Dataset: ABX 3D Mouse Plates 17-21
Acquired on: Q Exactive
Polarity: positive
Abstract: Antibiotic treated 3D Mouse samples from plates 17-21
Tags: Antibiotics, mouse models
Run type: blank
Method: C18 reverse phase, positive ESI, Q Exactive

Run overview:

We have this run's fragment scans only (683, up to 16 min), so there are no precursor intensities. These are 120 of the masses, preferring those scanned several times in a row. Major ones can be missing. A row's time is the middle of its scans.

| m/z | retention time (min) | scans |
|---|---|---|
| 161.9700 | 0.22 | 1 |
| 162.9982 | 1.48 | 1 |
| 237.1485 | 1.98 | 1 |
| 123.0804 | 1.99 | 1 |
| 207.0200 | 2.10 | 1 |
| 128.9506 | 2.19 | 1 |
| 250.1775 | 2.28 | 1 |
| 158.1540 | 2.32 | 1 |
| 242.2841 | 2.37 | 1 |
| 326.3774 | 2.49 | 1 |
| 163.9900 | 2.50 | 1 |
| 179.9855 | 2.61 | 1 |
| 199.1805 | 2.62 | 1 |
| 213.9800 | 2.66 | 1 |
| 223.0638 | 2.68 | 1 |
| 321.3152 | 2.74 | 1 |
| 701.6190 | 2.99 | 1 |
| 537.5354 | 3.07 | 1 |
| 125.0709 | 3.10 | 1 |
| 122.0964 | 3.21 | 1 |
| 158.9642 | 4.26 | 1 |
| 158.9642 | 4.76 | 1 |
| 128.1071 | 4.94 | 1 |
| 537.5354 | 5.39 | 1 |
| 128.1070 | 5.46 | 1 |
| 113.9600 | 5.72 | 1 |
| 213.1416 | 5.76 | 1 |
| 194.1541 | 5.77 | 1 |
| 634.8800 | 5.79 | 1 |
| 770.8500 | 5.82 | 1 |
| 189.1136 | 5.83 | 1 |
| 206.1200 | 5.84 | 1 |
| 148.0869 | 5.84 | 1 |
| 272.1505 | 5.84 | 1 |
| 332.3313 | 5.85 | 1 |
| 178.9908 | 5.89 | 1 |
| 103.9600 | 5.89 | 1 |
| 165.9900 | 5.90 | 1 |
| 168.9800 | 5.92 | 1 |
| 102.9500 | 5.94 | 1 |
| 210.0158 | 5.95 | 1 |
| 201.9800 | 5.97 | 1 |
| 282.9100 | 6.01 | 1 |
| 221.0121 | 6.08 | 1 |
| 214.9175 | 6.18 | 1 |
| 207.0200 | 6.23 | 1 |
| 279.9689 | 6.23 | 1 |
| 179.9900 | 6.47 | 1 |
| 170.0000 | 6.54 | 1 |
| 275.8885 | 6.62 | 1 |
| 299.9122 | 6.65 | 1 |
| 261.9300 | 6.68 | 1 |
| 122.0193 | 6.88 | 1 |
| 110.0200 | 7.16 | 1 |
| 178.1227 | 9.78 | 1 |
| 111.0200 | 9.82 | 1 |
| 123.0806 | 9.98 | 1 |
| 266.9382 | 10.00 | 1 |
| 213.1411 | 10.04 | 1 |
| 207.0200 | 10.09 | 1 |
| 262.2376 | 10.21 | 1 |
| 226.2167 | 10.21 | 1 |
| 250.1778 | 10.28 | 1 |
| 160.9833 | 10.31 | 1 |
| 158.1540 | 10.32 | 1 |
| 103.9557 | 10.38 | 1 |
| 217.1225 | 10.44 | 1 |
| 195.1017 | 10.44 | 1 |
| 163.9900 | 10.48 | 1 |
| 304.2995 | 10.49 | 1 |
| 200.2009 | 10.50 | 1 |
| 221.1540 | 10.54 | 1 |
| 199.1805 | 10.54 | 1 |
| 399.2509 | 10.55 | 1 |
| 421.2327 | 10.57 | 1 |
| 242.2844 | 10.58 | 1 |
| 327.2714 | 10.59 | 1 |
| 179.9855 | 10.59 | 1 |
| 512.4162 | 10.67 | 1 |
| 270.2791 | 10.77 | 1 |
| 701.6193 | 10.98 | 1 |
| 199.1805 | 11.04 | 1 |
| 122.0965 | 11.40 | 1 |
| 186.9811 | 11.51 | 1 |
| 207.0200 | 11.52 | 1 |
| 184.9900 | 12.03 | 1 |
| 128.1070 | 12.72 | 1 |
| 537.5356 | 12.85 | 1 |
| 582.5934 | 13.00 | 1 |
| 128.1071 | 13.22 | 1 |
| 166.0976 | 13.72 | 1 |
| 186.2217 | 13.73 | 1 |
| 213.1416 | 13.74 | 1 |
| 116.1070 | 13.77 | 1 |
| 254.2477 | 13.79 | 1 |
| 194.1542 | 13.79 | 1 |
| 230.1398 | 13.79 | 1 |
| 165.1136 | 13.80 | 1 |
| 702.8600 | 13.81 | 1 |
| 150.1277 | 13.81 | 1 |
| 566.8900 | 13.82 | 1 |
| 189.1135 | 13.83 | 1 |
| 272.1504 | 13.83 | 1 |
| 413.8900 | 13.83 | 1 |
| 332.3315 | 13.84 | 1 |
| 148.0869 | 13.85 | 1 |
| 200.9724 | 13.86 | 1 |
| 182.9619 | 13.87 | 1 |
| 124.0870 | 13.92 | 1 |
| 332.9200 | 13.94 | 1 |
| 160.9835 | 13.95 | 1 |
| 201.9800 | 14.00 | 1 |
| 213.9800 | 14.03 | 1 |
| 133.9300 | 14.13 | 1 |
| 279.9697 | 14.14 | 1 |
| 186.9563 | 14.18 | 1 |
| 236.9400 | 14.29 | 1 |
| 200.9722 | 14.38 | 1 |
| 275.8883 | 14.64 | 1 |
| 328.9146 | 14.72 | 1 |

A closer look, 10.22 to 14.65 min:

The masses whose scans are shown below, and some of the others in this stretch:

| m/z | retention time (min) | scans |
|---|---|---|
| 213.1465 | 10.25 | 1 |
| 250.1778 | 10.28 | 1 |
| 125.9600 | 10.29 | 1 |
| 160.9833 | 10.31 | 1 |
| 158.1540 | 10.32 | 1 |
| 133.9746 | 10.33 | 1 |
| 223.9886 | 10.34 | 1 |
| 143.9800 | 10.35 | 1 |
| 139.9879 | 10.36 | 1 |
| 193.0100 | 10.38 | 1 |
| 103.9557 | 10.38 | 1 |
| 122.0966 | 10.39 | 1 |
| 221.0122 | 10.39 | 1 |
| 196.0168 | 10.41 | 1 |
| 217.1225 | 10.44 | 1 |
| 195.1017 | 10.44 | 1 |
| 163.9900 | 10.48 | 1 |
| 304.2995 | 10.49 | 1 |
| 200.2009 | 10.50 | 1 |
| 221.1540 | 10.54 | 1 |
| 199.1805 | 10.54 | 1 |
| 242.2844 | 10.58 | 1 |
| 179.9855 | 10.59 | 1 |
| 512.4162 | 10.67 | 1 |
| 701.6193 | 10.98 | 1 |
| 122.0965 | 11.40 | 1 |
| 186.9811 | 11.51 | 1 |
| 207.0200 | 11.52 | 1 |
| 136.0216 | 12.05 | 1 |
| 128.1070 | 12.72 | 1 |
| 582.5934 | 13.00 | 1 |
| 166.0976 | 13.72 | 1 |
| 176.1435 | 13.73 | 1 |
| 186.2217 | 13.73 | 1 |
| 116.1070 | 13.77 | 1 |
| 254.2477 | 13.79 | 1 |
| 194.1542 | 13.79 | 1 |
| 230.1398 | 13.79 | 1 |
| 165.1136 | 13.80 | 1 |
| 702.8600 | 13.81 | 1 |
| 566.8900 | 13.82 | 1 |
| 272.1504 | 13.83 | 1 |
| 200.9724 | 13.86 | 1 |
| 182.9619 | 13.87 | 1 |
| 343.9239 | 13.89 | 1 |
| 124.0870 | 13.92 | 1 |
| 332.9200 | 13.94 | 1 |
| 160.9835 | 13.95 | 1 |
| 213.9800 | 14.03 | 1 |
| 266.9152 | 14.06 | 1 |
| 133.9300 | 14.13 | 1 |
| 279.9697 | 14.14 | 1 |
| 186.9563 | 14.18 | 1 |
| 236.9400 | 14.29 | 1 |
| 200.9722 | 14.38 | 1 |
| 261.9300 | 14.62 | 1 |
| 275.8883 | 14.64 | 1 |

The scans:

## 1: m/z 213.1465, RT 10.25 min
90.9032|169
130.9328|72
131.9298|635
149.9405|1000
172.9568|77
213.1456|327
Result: Likely inorganic or metal-containing ion.

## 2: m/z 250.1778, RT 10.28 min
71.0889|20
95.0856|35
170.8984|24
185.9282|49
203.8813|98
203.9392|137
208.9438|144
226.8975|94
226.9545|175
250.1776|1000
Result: Likely inorganic or metal-containing ion.

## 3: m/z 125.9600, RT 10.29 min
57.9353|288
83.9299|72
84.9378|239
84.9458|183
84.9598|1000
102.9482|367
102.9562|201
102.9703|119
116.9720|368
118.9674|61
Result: Likely inorganic or metal-containing ion.

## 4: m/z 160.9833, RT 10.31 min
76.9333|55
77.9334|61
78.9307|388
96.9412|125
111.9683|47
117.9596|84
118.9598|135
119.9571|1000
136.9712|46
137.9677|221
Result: Likely inorganic or metal-containing ion.

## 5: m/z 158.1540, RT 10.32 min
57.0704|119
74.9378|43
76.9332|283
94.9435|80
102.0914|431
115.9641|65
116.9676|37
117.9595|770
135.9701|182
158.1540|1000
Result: Ion formula probably C9H20NO+.

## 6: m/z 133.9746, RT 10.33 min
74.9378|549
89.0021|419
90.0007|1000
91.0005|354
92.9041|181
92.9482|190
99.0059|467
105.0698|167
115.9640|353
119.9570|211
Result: Likely inorganic or metal-containing ion. A better scan would help confirm this.

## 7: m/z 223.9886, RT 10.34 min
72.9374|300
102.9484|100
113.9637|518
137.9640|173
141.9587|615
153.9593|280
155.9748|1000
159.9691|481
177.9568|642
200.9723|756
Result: Likely inorganic or metal-containing ion.

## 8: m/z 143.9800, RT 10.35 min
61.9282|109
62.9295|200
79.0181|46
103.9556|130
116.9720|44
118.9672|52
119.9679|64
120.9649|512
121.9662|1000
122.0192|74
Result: Likely inorganic or metal-containing ion.

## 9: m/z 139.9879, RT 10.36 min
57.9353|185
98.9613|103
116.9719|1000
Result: Likely inorganic or metal-containing ion. A better scan would help confirm this.

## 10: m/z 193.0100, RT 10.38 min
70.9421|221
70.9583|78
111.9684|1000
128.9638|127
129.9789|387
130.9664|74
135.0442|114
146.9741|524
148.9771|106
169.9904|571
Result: Likely inorganic or metal-containing ion.

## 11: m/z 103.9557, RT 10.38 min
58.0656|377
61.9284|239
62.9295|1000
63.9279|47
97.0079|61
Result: Likely inorganic or metal-containing ion.

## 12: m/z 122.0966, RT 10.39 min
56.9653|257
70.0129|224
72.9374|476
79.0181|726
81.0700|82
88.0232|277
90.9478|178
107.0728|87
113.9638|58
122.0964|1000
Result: Ion formula probably C8H12N+. The call may need more than this one scan. Some main peaks are unassigned, so the spectrum may be mixed.

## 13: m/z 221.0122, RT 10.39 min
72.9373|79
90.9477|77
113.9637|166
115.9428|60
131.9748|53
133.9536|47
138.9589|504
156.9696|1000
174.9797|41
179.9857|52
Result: Likely inorganic or metal-containing ion.

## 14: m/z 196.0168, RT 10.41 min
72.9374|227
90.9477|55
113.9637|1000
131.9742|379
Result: Likely inorganic or metal-containing ion.

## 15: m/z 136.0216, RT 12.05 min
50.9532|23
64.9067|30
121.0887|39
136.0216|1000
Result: Ion formula probably C7H6NS+.

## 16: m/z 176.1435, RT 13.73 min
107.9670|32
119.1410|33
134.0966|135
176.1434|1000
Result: Ion formula C12H18N+; adduct and structure open.
Assigned peaks:
134.0966: C9H12N+ (C3H6 lost)
176.1434: C12H18N+ precursor

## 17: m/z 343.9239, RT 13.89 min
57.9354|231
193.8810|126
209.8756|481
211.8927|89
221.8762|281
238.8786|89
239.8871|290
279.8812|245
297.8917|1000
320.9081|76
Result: Likely inorganic or metal-containing ion.

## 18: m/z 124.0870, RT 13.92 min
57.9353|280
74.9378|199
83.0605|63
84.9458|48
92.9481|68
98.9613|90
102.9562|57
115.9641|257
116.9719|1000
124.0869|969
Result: Likely inorganic or metal-containing ion.

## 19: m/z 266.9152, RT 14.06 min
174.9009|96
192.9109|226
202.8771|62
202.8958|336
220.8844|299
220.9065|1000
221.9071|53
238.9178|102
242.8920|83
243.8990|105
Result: Likely inorganic or metal-containing ion.

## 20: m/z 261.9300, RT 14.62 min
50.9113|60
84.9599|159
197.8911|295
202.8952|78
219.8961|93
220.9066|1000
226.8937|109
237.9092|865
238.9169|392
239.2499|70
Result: Likely inorganic or metal-containing ion.

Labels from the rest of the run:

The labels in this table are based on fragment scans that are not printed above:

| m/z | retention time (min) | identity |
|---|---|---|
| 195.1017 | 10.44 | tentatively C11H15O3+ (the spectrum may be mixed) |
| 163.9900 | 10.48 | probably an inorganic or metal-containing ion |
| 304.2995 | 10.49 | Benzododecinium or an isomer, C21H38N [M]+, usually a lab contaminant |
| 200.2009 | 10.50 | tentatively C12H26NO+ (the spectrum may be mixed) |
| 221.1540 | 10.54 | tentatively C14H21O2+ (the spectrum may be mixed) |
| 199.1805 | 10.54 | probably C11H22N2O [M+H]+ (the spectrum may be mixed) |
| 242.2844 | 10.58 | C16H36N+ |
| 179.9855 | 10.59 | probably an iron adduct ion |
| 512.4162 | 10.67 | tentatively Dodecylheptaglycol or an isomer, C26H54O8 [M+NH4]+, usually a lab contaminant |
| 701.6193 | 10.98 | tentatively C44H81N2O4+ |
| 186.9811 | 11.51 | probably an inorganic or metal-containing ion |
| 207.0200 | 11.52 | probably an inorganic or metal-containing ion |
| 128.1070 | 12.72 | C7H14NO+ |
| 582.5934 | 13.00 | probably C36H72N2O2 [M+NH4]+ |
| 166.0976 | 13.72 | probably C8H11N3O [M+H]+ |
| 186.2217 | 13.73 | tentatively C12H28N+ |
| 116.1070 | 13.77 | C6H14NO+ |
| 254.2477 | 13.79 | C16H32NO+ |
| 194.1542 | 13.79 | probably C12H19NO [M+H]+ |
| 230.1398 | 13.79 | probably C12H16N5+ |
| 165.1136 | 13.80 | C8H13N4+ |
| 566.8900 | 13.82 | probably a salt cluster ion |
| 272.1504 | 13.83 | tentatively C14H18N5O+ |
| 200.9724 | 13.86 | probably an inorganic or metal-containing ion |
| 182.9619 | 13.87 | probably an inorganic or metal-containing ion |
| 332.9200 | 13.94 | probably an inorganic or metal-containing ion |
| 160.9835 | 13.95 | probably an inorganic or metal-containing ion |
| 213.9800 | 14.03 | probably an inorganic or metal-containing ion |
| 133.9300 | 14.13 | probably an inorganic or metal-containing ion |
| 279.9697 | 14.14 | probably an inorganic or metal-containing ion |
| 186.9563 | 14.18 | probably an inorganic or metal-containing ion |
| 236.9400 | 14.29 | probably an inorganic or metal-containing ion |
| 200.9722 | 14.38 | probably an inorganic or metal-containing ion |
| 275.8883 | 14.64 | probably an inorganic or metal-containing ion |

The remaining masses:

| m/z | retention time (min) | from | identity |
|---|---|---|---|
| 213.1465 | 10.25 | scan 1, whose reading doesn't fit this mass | unassigned |
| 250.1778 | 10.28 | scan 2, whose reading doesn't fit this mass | unassigned |
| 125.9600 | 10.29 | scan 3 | probably an inorganic or metal-containing ion |
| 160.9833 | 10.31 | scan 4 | probably an inorganic or metal-containing ion |
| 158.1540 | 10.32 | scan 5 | tentatively C9H20NO+ |
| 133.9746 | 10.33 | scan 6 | probably an inorganic or metal-containing ion |
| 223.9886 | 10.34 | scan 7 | probably an inorganic or metal-containing ion |
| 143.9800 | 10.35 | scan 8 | probably an inorganic or metal-containing ion |
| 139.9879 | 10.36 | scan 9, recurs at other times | probably an inorganic or metal-containing ion (perhaps background, or a peak's tail) |
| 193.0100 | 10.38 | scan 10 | probably an inorganic or metal-containing ion |
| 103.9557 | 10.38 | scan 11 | probably an inorganic or metal-containing ion |
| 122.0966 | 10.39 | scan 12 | tentatively C8H12N+ (the spectrum may be mixed) |
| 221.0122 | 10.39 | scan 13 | probably an inorganic or metal-containing ion |
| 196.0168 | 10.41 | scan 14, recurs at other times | probably an inorganic or metal-containing ion (perhaps background, or a peak's tail) |
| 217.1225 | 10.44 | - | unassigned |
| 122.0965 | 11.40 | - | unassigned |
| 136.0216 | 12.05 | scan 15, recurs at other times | tentatively C7H6NS+ (perhaps background, or a peak's tail) |
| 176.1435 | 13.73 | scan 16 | C12H18N+ |
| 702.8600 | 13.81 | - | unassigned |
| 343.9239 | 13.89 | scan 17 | probably an inorganic or metal-containing ion |
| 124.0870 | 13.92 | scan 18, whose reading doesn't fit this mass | unassigned |
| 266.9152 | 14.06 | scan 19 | probably an inorganic or metal-containing ion |
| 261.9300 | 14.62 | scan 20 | probably an inorganic or metal-containing ion |